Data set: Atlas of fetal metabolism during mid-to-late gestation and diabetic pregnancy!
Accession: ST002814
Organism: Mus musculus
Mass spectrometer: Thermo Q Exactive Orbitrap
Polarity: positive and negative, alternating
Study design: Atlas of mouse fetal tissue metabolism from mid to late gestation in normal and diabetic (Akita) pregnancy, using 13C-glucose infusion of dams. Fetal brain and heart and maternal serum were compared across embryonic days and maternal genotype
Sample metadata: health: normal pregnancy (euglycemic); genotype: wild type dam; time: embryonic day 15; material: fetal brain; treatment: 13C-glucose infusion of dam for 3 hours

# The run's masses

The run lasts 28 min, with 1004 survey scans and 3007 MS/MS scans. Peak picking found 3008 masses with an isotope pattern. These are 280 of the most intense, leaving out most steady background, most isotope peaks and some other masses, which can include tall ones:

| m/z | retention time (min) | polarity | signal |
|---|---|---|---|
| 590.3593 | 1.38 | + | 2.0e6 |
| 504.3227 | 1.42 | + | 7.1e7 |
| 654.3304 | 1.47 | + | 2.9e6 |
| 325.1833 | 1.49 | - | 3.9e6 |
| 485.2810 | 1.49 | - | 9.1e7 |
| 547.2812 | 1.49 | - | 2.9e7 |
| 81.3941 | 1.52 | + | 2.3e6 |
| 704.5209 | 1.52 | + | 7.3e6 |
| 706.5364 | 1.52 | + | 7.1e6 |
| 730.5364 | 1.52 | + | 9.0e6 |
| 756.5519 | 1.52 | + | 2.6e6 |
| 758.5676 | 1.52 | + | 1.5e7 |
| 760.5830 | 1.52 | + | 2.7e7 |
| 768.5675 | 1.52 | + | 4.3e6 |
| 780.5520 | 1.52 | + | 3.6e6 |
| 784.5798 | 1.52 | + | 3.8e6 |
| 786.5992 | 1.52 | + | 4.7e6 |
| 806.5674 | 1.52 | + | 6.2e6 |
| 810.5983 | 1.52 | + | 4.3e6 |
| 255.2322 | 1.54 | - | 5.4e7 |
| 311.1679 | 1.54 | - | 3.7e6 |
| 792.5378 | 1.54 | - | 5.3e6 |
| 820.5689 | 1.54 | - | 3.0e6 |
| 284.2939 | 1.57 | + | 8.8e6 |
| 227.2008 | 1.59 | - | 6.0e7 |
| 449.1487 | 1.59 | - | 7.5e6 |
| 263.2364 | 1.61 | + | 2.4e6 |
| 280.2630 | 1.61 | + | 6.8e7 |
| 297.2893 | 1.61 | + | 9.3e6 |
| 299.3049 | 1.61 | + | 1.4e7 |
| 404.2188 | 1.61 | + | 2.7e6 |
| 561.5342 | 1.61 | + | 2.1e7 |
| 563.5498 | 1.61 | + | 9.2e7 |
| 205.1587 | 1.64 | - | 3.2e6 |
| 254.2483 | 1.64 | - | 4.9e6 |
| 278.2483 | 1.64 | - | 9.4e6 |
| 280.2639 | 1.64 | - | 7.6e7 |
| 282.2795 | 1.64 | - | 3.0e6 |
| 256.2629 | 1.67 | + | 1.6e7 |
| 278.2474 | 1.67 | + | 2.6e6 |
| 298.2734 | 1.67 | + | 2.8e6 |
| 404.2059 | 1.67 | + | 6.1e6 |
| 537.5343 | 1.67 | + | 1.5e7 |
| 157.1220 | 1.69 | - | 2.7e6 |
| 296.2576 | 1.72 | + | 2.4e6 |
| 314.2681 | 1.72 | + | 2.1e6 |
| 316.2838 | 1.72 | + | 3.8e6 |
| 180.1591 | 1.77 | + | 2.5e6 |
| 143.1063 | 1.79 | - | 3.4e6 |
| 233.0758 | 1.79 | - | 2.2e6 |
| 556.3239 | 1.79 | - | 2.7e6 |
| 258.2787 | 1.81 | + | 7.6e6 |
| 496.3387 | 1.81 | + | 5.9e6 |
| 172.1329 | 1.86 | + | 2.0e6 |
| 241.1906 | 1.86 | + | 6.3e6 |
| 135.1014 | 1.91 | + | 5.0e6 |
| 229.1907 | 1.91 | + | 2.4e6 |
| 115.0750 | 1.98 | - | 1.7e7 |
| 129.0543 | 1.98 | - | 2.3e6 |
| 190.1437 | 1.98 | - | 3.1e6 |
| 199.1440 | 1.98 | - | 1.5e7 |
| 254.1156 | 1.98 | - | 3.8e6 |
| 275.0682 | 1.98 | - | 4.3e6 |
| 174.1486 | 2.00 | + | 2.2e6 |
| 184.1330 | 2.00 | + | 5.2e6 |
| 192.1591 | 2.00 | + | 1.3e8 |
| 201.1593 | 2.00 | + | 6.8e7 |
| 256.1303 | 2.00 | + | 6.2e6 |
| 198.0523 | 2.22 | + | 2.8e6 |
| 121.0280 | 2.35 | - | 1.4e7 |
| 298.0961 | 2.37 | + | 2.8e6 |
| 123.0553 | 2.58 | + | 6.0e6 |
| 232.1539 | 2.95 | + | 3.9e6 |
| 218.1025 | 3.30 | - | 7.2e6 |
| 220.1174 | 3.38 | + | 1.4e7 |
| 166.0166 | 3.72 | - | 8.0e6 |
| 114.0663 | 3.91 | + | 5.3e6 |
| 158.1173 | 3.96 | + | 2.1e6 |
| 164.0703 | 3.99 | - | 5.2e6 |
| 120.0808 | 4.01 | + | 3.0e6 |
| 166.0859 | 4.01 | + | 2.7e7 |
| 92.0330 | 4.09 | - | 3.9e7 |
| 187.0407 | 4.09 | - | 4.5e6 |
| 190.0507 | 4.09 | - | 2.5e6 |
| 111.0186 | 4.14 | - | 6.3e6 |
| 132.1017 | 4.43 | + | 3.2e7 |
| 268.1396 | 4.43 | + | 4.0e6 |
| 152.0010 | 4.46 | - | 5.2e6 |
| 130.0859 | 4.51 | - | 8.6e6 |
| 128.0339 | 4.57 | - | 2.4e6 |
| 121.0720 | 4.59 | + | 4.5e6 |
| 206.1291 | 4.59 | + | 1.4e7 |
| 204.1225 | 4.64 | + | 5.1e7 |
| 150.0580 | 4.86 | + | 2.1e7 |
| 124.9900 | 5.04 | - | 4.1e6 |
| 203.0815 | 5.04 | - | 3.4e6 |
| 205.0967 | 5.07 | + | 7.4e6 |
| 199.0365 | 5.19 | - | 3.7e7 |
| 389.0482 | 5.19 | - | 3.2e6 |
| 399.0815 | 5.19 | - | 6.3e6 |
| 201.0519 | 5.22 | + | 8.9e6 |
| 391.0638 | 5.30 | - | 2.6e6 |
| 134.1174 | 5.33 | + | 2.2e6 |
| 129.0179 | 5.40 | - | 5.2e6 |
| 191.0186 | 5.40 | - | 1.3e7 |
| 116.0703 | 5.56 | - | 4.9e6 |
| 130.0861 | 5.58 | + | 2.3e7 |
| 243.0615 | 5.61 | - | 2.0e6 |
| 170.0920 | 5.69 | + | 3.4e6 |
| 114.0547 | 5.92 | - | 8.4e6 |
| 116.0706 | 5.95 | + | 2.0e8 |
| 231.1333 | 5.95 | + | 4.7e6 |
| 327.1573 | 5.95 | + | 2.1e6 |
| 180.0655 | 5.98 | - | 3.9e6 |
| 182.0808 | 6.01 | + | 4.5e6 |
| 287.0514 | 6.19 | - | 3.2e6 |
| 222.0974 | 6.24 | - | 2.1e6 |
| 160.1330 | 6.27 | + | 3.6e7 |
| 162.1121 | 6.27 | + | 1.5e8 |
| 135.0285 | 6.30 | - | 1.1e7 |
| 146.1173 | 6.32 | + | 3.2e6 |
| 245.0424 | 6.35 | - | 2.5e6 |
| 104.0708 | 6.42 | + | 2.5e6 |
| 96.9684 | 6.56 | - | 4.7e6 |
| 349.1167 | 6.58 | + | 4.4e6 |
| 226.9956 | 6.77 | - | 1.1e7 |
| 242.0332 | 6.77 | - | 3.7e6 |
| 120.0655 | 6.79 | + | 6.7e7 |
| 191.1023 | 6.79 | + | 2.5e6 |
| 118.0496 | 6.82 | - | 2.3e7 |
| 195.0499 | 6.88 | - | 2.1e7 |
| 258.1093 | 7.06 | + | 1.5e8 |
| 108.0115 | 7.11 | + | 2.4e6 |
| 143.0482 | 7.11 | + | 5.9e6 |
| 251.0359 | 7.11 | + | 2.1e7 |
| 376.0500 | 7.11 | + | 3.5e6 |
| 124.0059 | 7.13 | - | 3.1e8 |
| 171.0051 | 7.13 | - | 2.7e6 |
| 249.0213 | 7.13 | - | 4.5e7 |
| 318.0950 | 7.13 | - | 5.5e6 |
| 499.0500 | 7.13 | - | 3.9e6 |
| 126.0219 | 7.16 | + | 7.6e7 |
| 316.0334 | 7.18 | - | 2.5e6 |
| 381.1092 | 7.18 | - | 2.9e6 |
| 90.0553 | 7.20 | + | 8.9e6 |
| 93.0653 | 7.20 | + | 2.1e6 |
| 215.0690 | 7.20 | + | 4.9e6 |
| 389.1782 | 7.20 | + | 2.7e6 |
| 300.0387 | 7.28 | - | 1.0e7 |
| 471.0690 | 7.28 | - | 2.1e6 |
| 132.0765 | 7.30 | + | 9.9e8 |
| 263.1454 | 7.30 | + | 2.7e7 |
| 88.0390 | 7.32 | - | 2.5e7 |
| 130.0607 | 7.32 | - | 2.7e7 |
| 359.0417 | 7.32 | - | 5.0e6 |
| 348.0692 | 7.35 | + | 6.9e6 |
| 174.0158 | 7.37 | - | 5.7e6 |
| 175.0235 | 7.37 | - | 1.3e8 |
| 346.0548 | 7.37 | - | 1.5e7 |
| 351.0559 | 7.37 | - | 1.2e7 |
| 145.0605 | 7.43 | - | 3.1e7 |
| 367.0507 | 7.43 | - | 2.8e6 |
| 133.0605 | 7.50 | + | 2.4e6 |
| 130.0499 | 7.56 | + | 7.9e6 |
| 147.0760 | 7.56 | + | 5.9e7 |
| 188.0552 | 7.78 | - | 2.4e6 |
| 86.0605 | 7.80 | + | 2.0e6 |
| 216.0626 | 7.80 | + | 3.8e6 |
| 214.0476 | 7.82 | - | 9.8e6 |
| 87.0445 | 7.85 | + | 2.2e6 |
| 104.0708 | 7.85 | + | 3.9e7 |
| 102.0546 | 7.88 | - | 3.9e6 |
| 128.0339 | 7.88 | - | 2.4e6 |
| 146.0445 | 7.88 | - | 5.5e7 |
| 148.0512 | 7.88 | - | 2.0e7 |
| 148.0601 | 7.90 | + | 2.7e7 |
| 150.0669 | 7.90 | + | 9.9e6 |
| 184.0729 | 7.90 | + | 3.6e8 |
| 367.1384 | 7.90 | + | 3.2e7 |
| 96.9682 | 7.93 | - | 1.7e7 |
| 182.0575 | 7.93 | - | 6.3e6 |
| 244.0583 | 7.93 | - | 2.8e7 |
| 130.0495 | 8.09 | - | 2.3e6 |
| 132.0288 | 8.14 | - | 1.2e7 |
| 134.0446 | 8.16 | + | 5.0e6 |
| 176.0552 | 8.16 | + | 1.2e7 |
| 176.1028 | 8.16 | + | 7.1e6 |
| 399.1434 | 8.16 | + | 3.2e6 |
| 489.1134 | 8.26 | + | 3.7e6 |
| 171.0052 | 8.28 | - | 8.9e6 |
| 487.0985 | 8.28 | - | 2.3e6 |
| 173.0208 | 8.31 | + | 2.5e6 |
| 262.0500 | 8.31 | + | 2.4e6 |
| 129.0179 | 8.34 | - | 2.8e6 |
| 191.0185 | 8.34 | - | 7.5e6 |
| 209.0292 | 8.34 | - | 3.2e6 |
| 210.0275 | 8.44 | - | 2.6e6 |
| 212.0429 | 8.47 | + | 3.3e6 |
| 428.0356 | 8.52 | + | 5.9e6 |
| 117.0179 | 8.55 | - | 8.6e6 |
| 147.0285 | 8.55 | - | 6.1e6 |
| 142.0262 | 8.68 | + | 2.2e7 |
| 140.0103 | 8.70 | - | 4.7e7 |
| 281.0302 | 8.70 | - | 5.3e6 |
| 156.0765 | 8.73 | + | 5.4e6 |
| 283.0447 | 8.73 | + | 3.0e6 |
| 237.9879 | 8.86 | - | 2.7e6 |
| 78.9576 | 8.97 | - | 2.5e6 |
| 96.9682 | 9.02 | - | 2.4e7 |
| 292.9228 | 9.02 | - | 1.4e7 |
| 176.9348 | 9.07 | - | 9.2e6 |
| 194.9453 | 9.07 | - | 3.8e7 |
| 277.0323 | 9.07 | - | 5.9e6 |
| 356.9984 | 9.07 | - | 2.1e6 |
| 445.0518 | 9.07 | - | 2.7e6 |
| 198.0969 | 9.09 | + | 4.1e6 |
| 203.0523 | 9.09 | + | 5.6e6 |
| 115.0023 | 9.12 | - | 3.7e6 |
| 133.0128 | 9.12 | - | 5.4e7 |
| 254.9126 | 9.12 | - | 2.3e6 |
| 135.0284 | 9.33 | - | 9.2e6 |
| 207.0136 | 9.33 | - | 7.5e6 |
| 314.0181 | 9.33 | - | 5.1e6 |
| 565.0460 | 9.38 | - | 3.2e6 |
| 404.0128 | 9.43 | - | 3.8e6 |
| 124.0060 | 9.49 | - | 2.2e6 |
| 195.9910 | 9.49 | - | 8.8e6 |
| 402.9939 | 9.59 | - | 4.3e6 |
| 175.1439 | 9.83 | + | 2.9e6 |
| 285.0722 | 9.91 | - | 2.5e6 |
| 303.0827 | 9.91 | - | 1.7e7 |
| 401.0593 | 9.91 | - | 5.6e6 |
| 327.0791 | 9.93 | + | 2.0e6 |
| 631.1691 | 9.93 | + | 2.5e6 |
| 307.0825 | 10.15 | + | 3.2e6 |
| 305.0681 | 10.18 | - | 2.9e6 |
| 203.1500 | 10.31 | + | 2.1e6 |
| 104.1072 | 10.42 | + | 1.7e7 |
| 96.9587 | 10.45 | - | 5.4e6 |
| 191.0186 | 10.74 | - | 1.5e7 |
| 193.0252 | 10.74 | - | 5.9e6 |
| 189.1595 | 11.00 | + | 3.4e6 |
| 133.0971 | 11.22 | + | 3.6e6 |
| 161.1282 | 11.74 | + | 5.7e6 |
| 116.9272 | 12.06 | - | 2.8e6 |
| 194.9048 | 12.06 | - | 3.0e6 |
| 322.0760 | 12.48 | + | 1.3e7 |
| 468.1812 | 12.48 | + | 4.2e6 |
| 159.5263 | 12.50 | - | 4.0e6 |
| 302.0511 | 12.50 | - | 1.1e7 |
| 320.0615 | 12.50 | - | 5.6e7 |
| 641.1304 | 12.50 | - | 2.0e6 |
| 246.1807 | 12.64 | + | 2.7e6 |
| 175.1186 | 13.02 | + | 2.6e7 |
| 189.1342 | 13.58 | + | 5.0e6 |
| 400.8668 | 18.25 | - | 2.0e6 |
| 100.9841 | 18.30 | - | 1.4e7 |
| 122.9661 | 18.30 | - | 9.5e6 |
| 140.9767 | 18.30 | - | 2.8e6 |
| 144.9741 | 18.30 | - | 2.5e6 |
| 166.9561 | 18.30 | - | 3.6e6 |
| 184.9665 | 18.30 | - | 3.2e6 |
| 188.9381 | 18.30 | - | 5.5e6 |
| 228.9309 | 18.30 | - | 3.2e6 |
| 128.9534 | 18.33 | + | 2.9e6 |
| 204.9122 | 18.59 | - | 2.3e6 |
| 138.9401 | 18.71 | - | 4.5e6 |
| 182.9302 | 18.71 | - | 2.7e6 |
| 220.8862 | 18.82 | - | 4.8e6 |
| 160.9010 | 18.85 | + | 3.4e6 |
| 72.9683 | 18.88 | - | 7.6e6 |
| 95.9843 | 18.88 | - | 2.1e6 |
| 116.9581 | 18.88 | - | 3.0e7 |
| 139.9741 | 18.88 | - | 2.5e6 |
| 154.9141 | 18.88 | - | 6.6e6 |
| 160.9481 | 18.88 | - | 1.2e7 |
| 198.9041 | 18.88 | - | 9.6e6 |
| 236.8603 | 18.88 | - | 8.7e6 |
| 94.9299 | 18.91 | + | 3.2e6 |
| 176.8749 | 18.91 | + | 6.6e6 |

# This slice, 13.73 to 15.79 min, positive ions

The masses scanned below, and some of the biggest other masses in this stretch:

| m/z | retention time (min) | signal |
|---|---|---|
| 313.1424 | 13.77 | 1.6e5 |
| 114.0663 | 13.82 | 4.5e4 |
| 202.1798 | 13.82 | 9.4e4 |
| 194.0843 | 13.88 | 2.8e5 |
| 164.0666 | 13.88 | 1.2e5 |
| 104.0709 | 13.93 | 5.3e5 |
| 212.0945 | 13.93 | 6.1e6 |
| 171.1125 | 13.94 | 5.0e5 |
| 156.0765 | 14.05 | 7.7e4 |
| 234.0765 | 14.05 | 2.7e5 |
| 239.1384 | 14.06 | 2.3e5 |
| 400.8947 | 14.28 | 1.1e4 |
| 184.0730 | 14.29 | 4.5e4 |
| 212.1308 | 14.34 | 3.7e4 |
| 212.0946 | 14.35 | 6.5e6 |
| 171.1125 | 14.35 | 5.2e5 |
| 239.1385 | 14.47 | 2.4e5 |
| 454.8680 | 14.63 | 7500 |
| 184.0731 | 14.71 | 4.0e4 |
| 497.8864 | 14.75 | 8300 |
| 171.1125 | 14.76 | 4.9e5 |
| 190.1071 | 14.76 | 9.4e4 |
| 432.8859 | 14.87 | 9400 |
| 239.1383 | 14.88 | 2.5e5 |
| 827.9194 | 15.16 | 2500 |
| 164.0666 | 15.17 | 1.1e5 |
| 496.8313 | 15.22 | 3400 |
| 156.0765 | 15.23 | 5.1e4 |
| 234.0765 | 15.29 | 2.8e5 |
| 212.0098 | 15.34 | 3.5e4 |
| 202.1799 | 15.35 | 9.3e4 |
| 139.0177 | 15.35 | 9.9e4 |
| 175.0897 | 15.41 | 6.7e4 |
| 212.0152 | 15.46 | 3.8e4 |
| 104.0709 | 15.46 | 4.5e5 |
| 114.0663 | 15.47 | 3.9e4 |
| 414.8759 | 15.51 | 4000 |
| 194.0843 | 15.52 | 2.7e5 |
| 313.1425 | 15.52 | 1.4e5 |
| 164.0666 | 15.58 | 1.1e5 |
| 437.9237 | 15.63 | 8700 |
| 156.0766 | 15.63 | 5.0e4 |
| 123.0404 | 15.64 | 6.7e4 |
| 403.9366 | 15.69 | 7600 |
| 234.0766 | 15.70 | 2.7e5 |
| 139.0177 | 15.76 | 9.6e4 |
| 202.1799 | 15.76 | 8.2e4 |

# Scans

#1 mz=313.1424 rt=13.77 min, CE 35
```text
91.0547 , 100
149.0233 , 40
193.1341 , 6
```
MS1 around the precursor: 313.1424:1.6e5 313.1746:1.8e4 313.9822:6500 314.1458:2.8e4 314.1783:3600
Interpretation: Likely Benzyl butyl phthalate, CCCCOC(=O)c1ccccc1C(=O)OCc1ccccc1 or a close isomer (C19H20O4, [M+H]+). Class: Benzene and substituted derivatives.
Fragment ions:
91.0547 C7H7+
149.0233 C8H5O3+

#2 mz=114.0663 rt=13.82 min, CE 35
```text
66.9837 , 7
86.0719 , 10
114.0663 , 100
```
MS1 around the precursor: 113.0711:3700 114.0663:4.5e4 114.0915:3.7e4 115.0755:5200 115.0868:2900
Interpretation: Likely formula C4H7N3O ([M+H]+, ion C4H8N3O+). This scan alone may not settle the call.
Candidates, with the chance of each:
0.39 Creatinine, CN1CC(=O)NC1=N as [M+H]+
0.05 Creatine, CN(CC(=O)O)C(=N)N as [M+H-H2O]+
0.03 2-amino-3-methylimidazol-4-ol, Cn1c(O)cnc1N as [M+H]+
0.53 other
Fragment ions:
86.0719 C3H8N3+ loss of CO
114.0663 precursor

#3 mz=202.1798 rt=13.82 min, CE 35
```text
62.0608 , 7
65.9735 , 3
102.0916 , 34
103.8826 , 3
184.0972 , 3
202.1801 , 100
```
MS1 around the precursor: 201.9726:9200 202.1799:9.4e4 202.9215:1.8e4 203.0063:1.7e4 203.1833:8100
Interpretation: Likely 4-Hydroxy-1-(2-hydroxyethyl)-2,2,6,6-tetramethylpiperidine, CC1(C)CC(O)CC(C)(C)N1CCO (C11H23NO2, [M+H]+).
Candidates for C11H23NO2 [M+H]+, with the chance of each:
0.77 4-Hydroxy-1-(2-hydroxyethyl)-2,2,6,6-tetramethylpiperidine, CC1(C)CC(O)CC(C)(C)N1CCO
0.03 1-(methoxymethyl)-2,2,6,6-tetramethylpiperidin-4-ol, COCN1C(C)(C)CC(O)CC1(C)C
0.20 other
Fragment ions:
62.0608 C2H8NO+
102.0916 C5H12NO+
202.1801 precursor

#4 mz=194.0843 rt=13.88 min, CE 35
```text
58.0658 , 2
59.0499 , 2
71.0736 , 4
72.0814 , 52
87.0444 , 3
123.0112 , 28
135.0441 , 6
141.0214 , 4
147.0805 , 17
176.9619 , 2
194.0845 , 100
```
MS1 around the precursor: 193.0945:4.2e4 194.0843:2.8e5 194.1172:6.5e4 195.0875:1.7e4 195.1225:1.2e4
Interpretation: Tentative composition C7H16NO3S+.
Fragment ions:
72.0814 C4H10N+
87.0444 C4H7O2+
123.0112 C3H7O3S+ loss of C4H9N
194.0845 precursor

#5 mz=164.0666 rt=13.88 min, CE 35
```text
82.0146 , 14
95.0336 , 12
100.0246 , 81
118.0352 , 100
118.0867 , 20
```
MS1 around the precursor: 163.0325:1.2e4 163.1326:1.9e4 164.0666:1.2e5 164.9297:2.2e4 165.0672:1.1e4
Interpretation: Likely magnesium adduct ion: MgC6H10N3O+.

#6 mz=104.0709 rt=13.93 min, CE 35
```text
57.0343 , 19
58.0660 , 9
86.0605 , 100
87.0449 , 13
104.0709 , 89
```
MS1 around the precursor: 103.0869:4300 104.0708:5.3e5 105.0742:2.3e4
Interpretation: [M+H]+ of C4H9NO2; best candidate, uncertain: 3-aminoisobutanoic acid, CC(CN)C(=O)O.
Candidates for C4H9NO2 [M+H]+, with the chance of each:
0.62 3-aminoisobutanoic acid, CC(CN)C(=O)O
0.38 other
Fragment ions:
57.0343 C3H5O+ loss of CH5NO
58.0660 C3H8N+ loss of CH2O2
86.0605 C4H8NO+ loss of H2O
87.0449 C4H7O2+ loss of NH3
104.0709 precursor

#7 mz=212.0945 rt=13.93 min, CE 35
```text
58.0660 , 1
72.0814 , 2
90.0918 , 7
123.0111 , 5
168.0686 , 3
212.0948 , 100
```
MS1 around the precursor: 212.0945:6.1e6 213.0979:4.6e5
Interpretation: Composition C7H18NO4S+; not identified further. Class: Organic sulfonic acids and derivatives.
Fragment ions:
58.0660 C3H8N+
72.0814 C4H10N+
90.0918 C4H12NO+
123.0111 C3H7O3S+ loss of C4H11NO
168.0686 C5H14NO3S+ loss of C2H4O
212.0948 precursor

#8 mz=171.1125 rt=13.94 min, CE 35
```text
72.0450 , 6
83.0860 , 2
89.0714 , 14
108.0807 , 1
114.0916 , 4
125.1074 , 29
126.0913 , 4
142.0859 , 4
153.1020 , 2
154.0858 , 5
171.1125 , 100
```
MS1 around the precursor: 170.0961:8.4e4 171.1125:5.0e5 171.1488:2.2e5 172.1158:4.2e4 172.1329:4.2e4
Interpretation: Composition C8H15N2O2+; not identified further.
Candidates for C8H14N2O2 [M+H]+, with the chance of each:
0.10 1,5-diazecane-2,6-dione, O=C1CCCCNC(=O)CCN1
0.90 other
Fragment ions:
72.0450 C3H6NO+ loss of C5H9NO
83.0860 C6H11+ loss of C2H4N2O2
89.0714 C3H9N2O+ loss of C5H6O
114.0916 C6H12NO+ loss of C2H3NO
125.1074 C7H13N2+ loss of CH2O2
126.0913 C7H12NO+ loss of CH3NO
142.0859 C7H12NO2+ loss of CH3N
153.1020 C8H13N2O+ loss of H2O
154.0858 C8H12NO2+ loss of NH3
171.1125 precursor

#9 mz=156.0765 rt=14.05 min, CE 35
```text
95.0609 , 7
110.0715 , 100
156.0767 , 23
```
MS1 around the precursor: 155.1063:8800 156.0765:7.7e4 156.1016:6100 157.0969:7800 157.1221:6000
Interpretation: Likely formula C6H9N3O2 ([M+H]+, ion C6H10N3O2+).
Candidates for C6H9N3O2 [M+H]+, with the chance of each:
0.32 histidine, NC(Cc1c[nH]cn1)C(=O)O
0.03 3-(1-Pyrazolyl)-alanine, NC(Cn1cccn1)C(=O)O
0.03 Cc1ncc(N)n1CC(=O)O (in silico)
0.62 other
Fragment ions:
95.0609 C5H7N2+ loss of CH3NO2
110.0715 C5H8N3+ loss of CH2O2
156.0767 precursor

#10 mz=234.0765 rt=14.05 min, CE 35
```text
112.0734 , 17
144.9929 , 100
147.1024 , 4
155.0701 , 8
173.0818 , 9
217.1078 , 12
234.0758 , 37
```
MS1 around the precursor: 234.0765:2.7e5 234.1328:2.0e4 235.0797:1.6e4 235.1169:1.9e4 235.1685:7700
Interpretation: [M+Na]+ of C7H17NO4S; best candidate, uncertain: C[N+](C)(CCO)CCCS(=O)(=O)[O-]. Class: Organic sulfonic acids and derivatives.
Candidates for C7H17NO4S [M+Na]+, with the chance of each:
0.59 C[N+](C)(CCO)CCCS(=O)(=O)[O-]
0.41 other
Fragment ions:
112.0734 C4H11NNaO+
144.9929 C3H6NaO3S+ loss of C4H11NO
234.0758 precursor

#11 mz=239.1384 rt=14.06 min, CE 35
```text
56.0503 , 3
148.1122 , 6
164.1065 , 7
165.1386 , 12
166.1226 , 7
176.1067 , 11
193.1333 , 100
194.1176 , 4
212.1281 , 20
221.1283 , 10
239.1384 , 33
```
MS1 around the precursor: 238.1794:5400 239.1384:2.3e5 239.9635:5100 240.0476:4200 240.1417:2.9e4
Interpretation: Composition C12H19N2O3+; not identified further. Class: Carboxylic acids and derivatives.
Candidates for C12H18N2O3 [M+H]+, with the chance of each:
0.04 O=C(O)C1C2CNCC(C2)C2CCCC(=O)N21
0.04 2-amino-6-(2-formyl-5-methylpyrrol-1-yl)hexanoic acid, Cc1ccc(C=O)n1CCCCC(N)C(=O)O (in silico)
0.03 O=C(O)C1CC2(CN1)CC1(CCCC1)NC2=O
0.89 other
Fragment ions:
148.1122 C10H14N+ loss of C2H5NO3
164.1065 C10H14NO+ loss of C2H5NO2
165.1386 C10H17N2+ loss of C2H2O3
166.1226 C10H16NO+ loss of C2H3NO2
176.1067 C11H14NO+ loss of CH5NO2
193.1333 C11H17N2O+ loss of CH2O2
212.1281 C11H18NO3+ loss of HCN
221.1283 C12H17N2O2+ loss of H2O
239.1384 precursor

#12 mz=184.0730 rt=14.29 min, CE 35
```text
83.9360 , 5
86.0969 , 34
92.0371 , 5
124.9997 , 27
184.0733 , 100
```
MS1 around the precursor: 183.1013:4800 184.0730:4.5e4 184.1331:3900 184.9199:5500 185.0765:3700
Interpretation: Composition C5H15NO4P+; not identified further. Class: Organic phosphoric acids and derivatives.
Fragment ions:
86.0969 C5H12N+ loss of H3PO4
124.9997 C2H6O4P+ loss of C3H9N
184.0733 precursor

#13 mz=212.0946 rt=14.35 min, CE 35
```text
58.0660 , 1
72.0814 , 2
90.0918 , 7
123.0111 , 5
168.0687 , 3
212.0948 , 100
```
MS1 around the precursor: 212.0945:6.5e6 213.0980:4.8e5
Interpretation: Composition C7H18NO4S+; not identified further. Class: Organic sulfonic acids and derivatives.
Fragment ions:
58.0660 C3H8N+
72.0814 C4H10N+
90.0918 C4H12NO+
123.0111 C3H7O3S+ loss of C4H11NO
168.0687 C5H14NO3S+ loss of C2H4O
212.0948 precursor

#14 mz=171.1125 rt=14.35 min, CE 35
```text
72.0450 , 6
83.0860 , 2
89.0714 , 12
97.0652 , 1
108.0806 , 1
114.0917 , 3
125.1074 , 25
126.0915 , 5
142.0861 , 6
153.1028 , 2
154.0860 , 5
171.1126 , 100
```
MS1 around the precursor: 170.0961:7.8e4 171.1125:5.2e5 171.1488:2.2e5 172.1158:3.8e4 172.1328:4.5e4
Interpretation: Composition C8H15N2O2+; not identified further.
Candidates for C8H14N2O2 [M+H]+, with the chance of each:
0.10 1,5-diazecane-2,6-dione, O=C1CCCCNC(=O)CCN1
0.90 other
Fragment ions:
72.0450 C3H6NO+ loss of C5H9NO
83.0860 C6H11+ loss of C2H4N2O2
89.0714 C3H9N2O+ loss of C5H6O
114.0917 C6H12NO+ loss of C2H3NO
125.1074 C7H13N2+ loss of CH2O2
126.0915 C7H12NO+ loss of CH3NO
142.0861 C7H12NO2+ loss of CH3N
153.1028 C8H13N2O+ loss of H2O
154.0860 C8H12NO2+ loss of NH3
171.1126 precursor

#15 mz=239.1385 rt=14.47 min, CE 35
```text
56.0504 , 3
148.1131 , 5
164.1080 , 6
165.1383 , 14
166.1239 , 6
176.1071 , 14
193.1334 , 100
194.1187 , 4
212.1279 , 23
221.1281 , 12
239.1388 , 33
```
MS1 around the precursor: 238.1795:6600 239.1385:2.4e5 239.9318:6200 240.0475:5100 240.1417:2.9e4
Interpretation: Composition C12H19N2O3+; not identified further. Class: Carboxylic acids and derivatives.
Candidates for C12H18N2O3 [M+H]+, with the chance of each:
0.04 O=C(O)C1C2CNCC(C2)C2CCCC(=O)N21
0.04 2-amino-6-(2-formyl-5-methylpyrrol-1-yl)hexanoic acid, Cc1ccc(C=O)n1CCCCC(N)C(=O)O (in silico)
0.03 O=C(O)C1CC2(CN1)CC1(CCCC1)NC2=O
0.89 other
Fragment ions:
148.1131 C10H14N+ loss of C2H5NO3
164.1080 C10H14NO+ loss of C2H5NO2
165.1383 C10H17N2+ loss of C2H2O3
176.1071 C11H14NO+ loss of CH5NO2
193.1334 C11H17N2O+ loss of CH2O2
212.1279 C11H18NO3+ loss of HCN
221.1281 C12H17N2O2+ loss of H2O
239.1388 precursor

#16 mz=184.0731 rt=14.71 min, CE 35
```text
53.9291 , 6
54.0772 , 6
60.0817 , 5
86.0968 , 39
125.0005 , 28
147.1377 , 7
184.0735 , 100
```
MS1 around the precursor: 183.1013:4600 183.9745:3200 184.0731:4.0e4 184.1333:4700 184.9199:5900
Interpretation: C5H15NO4P, seen as [M]+; assigned to Phosphocholine, C[N+](C)(C)CCOP(=O)([O-])O.
Candidates for C5H14NO4P [M]+, with the chance of each:
0.93 Phosphocholine, C[N+](C)(C)CCOP(=O)([O-])O
0.07 other
Fragment ions:
60.0817 C3H10N+ protonated trimethylamine
86.0968 C5H12N+ loss of H3PO4
125.0005 C2H6O4P+ loss of C3H9N
184.0735 precursor

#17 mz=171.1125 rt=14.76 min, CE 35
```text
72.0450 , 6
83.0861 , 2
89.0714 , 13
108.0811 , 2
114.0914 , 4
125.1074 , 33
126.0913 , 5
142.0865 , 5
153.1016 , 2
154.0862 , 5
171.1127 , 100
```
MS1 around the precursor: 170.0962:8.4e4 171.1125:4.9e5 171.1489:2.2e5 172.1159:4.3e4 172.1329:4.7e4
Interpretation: Composition C8H15N2O2+; not identified further.
Candidates for C8H14N2O2 [M+H]+, with the chance of each:
0.10 1,5-diazecane-2,6-dione, O=C1CCCCNC(=O)CCN1
0.90 other
Fragment ions:
72.0450 C3H6NO+ loss of C5H9NO
83.0861 C6H11+ loss of C2H4N2O2
89.0714 C3H9N2O+ loss of C5H6O
108.0811 C7H10N+ loss of CH5NO2
114.0914 C6H12NO+ loss of C2H3NO
125.1074 C7H13N2+ loss of CH2O2
126.0913 C7H12NO+ loss of CH3NO
142.0865 C7H12NO2+ loss of CH3N
153.1016 C8H13N2O+ loss of H2O
154.0862 C8H12NO2+ loss of NH3
171.1127 precursor

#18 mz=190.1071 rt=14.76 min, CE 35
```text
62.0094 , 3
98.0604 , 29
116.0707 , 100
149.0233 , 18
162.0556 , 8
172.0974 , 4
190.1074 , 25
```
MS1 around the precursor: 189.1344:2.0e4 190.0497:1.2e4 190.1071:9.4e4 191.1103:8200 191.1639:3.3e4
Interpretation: Composition C8H16NO4+; not identified further. Class: Carboxylic acids and derivatives.
Fragment ions:
98.0604 C5H8NO+ loss of C3H8O3
116.0707 C5H10NO2+ loss of C3H6O2
172.0974 C8H14NO3+ loss of H2O
190.1074 precursor

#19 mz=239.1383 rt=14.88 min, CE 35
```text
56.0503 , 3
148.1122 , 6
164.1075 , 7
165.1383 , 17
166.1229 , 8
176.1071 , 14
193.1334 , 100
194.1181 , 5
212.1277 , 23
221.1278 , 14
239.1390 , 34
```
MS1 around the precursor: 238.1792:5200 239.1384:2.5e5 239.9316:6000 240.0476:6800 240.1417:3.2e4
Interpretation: Composition C12H19N2O3+; not identified further. Class: Carboxylic acids and derivatives.
Fragment ions:
148.1122 C10H14N+ loss of C2H5NO3
164.1075 C10H14NO+ loss of C2H5NO2
165.1383 C10H17N2+ loss of C2H2O3
166.1229 C10H16NO+ loss of C2H3NO2
176.1071 C11H14NO+ loss of CH5NO2
193.1334 C11H17N2O+ loss of CH2O2
194.1181 C11H16NO2+ loss of CH3NO
212.1277 C11H18NO3+ loss of HCN
221.1278 C12H17N2O2+ loss of H2O
239.1390 precursor

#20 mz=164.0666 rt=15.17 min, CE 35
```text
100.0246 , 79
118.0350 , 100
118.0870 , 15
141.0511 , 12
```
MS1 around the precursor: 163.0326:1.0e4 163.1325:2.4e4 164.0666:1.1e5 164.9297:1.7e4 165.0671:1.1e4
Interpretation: Likely magnesium adduct ion: MgC6H10N3O+. This scan alone may not settle the call.

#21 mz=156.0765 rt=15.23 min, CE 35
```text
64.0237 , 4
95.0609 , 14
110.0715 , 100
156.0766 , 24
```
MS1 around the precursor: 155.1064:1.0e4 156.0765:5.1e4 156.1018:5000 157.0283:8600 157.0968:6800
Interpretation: Likely formula C6H9N3O2 ([M+H]+, ion C6H10N3O2+).
Candidates for C6H9N3O2 [M+H]+, with the chance of each:
0.33 histidine, NC(Cc1c[nH]cn1)C(=O)O
0.06 3-Imidazolyl-alanine, NC(Cc1ncc[nH]1)C(=O)O
0.03 Cc1ncc(N)n1CC(=O)O (in silico)
0.58 other
Fragment ions:
95.0609 C5H7N2+ loss of CH3NO2
110.0715 C5H8N3+ loss of CH2O2
156.0766 precursor

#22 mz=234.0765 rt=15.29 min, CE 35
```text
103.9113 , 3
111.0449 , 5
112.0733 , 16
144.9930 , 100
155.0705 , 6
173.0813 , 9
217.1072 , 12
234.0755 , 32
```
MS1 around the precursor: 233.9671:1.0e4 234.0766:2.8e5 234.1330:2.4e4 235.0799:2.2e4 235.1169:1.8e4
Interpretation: [M+Na]+ of C7H17NO4S; best candidate, uncertain: C[N+](C)(CCO)CCCS(=O)(=O)[O-]. Class: Organic sulfonic acids and derivatives.
Candidates for C7H17NO4S [M+Na]+, with the chance of each:
0.59 C[N+](C)(CCO)CCCS(=O)(=O)[O-]
0.41 other
Fragment ions:
111.0449 C6H7O2+
112.0733 C4H11NNaO+
144.9930 C3H6NaO3S+ loss of C4H11NO
234.0755 precursor

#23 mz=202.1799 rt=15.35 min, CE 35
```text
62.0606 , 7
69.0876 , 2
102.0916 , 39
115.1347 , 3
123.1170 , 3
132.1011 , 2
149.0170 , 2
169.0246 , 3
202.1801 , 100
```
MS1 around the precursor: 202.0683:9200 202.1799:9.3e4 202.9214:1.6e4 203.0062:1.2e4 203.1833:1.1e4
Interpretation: Likely 4-Hydroxy-1-(2-hydroxyethyl)-2,2,6,6-tetramethylpiperidine, CC1(C)CC(O)CC(C)(C)N1CCO (C11H23NO2, [M+H]+). Class: Piperidines.
Candidates for C11H23NO2 [M+H]+, with the chance of each:
0.76 4-Hydroxy-1-(2-hydroxyethyl)-2,2,6,6-tetramethylpiperidine, CC1(C)CC(O)CC(C)(C)N1CCO
0.04 1-(2-hydroxyethyl)-2,2,5,6-tetramethylpiperidin-4-ol, CC1C(O)CC(C)(C)N(CCO)C1C
0.04 1-(2-hydroxyethyl)-2,2,5,5-tetramethylpiperidin-4-ol, CC1(C)CN(CCO)C(C)(C)CC1O
0.16 other
Fragment ions:
62.0606 C2H8NO+
102.0916 C5H12NO+
123.1170 C9H15+
132.1011 C6H14NO2+ loss of C5H10
202.1801 precursor

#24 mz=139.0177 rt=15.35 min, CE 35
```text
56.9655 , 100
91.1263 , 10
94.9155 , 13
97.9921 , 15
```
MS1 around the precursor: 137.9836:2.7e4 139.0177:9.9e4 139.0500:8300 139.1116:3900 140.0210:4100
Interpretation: Reads as inorganic or metal-containing ion.

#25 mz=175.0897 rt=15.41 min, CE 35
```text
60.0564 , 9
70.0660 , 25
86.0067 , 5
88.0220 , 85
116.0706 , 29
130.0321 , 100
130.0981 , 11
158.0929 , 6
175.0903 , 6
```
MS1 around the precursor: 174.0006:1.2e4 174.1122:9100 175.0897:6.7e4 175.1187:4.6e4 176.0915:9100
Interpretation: [M+H]+ of C7H14N2OS; best candidate, uncertain: N,N-dimethylmorpholine-4-carbothioamide, CN(C)C(=S)N1CCOCC1.
Candidates for C7H14N2OS [M+H]+, with the chance of each:
0.56 N,N-dimethylmorpholine-4-carbothioamide, CN(C)C(=S)N1CCOCC1
0.44 other
Fragment ions:
70.0660 C4H8N+
86.0067 C3H4NS+ loss of C4H11NO
88.0220 C3H6NS+ loss of C4H9NO
130.0321 C5H8NOS+ loss of C2H7N
175.0903 precursor

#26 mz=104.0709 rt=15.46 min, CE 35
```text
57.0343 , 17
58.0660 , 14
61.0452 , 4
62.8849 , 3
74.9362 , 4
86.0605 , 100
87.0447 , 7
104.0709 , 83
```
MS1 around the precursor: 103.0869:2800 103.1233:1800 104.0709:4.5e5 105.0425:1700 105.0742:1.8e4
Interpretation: [M+H]+ of C4H9NO2; best candidate, uncertain: 3-aminoisobutanoic acid, CC(CN)C(=O)O.
Candidates for C4H9NO2 [M+H]+, with the chance of each:
0.62 3-aminoisobutanoic acid, CC(CN)C(=O)O
0.38 other
Fragment ions:
57.0343 C3H5O+ loss of CH5NO
58.0660 C3H8N+ loss of CH2O2
86.0605 C4H8NO+ loss of H2O
87.0447 C4H7O2+ loss of NH3
104.0709 precursor

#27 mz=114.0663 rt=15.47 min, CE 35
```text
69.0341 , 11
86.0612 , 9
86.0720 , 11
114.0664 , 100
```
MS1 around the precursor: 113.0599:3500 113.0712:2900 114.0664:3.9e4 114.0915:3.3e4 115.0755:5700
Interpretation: Likely formula C4H7N3O ([M+H]+, ion C4H8N3O+).

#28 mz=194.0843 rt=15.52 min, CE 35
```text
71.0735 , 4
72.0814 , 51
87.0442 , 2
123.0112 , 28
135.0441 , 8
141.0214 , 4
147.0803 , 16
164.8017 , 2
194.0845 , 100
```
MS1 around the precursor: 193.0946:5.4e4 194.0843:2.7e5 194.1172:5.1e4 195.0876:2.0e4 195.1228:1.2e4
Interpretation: Tentative composition C7H16NO3S+.
Fragment ions:
72.0814 C4H10N+
87.0442 C4H7O2+
123.0112 C3H7O3S+ loss of C4H9N
194.0845 precursor

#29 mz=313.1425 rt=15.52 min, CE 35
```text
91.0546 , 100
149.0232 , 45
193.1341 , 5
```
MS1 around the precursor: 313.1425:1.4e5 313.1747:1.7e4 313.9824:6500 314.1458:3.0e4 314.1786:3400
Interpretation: Likely Benzyl butyl phthalate, CCCCOC(=O)c1ccccc1C(=O)OCc1ccccc1 or a close isomer (C19H20O4, [M+H]+). Class: Benzene and substituted derivatives.
Fragment ions:
91.0546 C7H7+
149.0232 C8H5O3+

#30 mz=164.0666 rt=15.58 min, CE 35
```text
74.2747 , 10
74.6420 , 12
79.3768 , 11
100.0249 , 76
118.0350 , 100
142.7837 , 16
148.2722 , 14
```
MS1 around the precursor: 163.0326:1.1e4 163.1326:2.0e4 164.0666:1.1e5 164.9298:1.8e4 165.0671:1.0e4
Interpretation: Likely magnesium adduct ion: MgC6H10N3O+. This scan alone may not settle the call.

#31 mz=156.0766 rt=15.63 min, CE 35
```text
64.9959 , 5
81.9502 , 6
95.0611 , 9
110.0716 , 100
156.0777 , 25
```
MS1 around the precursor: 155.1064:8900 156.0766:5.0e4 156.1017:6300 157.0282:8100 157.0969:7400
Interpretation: Likely formula C6H9N3O2 ([M+H]+, ion C6H10N3O2+).
Candidates for C6H9N3O2 [M+H]+, with the chance of each:
0.38 histidine, NC(Cc1c[nH]cn1)C(=O)O
0.04 3-(1-Pyrazolyl)-alanine, NC(Cn1cccn1)C(=O)O
0.04 Cc1ncc(N)n1CC(=O)O (in silico)
0.54 other
Fragment ions:
95.0611 C5H7N2+ loss of CH3NO2
110.0716 C5H8N3+ loss of CH2O2
156.0777 precursor

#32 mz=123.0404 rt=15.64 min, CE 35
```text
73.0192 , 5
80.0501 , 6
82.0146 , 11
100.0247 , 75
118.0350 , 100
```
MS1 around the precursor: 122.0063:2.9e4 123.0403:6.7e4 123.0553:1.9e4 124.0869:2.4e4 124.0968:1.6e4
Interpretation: Likely magnesium adduct ion: MgC4H7N2O+.

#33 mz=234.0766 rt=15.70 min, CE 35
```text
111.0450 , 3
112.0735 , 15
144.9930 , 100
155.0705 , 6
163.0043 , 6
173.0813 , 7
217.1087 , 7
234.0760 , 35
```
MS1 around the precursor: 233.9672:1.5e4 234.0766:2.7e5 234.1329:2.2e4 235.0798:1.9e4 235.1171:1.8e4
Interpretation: [M+Na]+ of C7H17NO4S; best candidate, uncertain: C[N+](C)(CCO)CCCS(=O)(=O)[O-]. Class: Organic sulfonic acids and derivatives.
Candidates for C7H17NO4S [M+Na]+, with the chance of each:
0.59 C[N+](C)(CCO)CCCS(=O)(=O)[O-]
0.41 other
Fragment ions:
112.0735 C4H11NNaO+
144.9930 C3H6NaO3S+ loss of C4H11NO
163.0043 C3H8NaO4S+ loss of C4H9N
234.0760 precursor

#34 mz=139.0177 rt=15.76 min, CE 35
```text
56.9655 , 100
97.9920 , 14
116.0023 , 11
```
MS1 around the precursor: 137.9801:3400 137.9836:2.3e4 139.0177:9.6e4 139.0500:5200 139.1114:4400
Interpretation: Likely calcium adduct ion: CaC4H7N2O+. This scan alone may not settle the call.

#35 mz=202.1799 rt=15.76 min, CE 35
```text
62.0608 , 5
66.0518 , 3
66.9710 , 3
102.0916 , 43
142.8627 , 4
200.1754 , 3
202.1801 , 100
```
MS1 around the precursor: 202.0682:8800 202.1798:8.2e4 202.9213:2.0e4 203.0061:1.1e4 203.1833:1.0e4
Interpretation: Likely 4-Hydroxy-1-(2-hydroxyethyl)-2,2,6,6-tetramethylpiperidine, CC1(C)CC(O)CC(C)(C)N1CCO (C11H23NO2, [M+H]+).
Candidates for C11H23NO2 [M+H]+, with the chance of each:
0.75 4-Hydroxy-1-(2-hydroxyethyl)-2,2,6,6-tetramethylpiperidine, CC1(C)CC(O)CC(C)(C)N1CCO
0.25 other
Fragment ions:
62.0608 C2H8NO+
102.0916 C5H12NO+

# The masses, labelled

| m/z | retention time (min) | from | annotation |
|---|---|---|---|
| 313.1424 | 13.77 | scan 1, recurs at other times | likely Benzyl butyl phthalate or an isomer, C19H20O4 [M+H]+, usually a lab contaminant (perhaps background, or a peak's tail) |
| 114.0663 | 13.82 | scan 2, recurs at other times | probably C4H7N3O [M+H]+ (perhaps background, or a peak's tail) |
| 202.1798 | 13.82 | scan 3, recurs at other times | likely 4-Hydroxy-1-(2-hydroxyethyl)-2,2,6,6-tetramethylpiperidine, C11H23NO2 [M+H]+, usually a lab contaminant (perhaps background, or a peak's tail) |
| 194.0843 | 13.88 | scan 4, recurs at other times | tentatively C7H16NO3S+ (perhaps background, or a peak's tail) |
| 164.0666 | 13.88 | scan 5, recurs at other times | probably a magnesium adduct ion (perhaps background, or a peak's tail) |
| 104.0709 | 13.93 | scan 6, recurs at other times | tentatively 3-aminoisobutanoic acid, C4H9NO2 [M+H]+ (perhaps background, or a peak's tail) |
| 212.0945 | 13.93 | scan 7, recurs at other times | C7H18NO4S+ (perhaps background, or a peak's tail) |
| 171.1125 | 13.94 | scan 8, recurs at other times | C8H15N2O2+ (perhaps background, or a peak's tail) |
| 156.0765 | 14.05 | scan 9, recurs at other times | probably C6H9N3O2 [M+H]+ (perhaps background, or a peak's tail) |
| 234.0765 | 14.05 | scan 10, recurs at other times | tentatively C[N+](C)(CCO)CCCS(=O)(=O)[O-], C7H17NO4S [M+Na]+, usually a lab contaminant (perhaps background, or a peak's tail) |
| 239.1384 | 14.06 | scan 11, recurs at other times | C12H19N2O3+ (perhaps background, or a peak's tail) |
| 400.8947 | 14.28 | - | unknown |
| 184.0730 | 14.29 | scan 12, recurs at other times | C5H15NO4P+ (perhaps background, or a peak's tail) |
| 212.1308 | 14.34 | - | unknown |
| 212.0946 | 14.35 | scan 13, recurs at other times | C7H18NO4S+ (perhaps background, or a peak's tail) |
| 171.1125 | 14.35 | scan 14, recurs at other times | C8H15N2O2+ (perhaps background, or a peak's tail) |
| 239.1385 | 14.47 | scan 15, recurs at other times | C12H19N2O3+ (perhaps background, or a peak's tail) |
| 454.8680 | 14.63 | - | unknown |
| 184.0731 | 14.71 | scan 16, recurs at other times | Phosphocholine, C5H15NO4P [M]+ (perhaps background, or a peak's tail) |
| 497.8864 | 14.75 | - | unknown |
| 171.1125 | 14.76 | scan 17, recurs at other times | C8H15N2O2+ (perhaps background, or a peak's tail) |
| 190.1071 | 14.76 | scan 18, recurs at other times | C8H16NO4+ (perhaps background, or a peak's tail) |
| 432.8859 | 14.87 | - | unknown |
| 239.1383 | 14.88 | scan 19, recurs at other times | C12H19N2O3+ (perhaps background, or a peak's tail) |
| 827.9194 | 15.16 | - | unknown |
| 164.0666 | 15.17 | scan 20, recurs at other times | probably a magnesium adduct ion (perhaps background, or a peak's tail) |
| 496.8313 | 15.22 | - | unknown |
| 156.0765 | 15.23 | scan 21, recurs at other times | probably C6H9N3O2 [M+H]+ (perhaps background, or a peak's tail) |
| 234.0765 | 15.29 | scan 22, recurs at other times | tentatively C[N+](C)(CCO)CCCS(=O)(=O)[O-], C7H17NO4S [M+Na]+, usually a lab contaminant (perhaps background, or a peak's tail) |
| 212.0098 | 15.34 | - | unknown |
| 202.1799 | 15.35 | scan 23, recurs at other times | likely 4-Hydroxy-1-(2-hydroxyethyl)-2,2,6,6-tetramethylpiperidine, C11H23NO2 [M+H]+, usually a lab contaminant (perhaps background, or a peak's tail) |
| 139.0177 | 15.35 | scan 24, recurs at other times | probably an inorganic or metal-containing ion (perhaps background, or a peak's tail) |
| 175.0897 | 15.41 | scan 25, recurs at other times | tentatively N,N-dimethylmorpholine-4-carbothioamide, C7H14N2OS [M+H]+ (perhaps background, or a peak's tail) |
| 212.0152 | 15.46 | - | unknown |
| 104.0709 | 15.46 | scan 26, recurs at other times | tentatively 3-aminoisobutanoic acid, C4H9NO2 [M+H]+ (perhaps background, or a peak's tail) |
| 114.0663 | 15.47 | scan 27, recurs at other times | probably C4H7N3O [M+H]+ (perhaps background, or a peak's tail) |
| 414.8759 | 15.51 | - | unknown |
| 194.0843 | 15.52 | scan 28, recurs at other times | tentatively C7H16NO3S+ (perhaps background, or a peak's tail) |
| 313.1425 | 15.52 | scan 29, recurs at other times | likely Benzyl butyl phthalate or an isomer, C19H20O4 [M+H]+, usually a lab contaminant (perhaps background, or a peak's tail) |
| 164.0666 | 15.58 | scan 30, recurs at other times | probably a magnesium adduct ion (perhaps background, or a peak's tail) |
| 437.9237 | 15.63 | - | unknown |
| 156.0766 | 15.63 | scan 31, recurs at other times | probably C6H9N3O2 [M+H]+ (perhaps background, or a peak's tail) |
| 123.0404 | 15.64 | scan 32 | probably a magnesium adduct ion |
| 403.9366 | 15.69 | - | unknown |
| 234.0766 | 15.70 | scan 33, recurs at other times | tentatively C[N+](C)(CCO)CCCS(=O)(=O)[O-], C7H17NO4S [M+Na]+, usually a lab contaminant (perhaps background, or a peak's tail) |
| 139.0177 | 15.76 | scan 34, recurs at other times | probably a calcium adduct ion (perhaps background, or a peak's tail) |
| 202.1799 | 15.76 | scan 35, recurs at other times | likely 4-Hydroxy-1-(2-hydroxyethyl)-2,2,6,6-tetramethylpiperidine, C11H23NO2 [M+H]+, usually a lab contaminant (perhaps background, or a peak's tail) |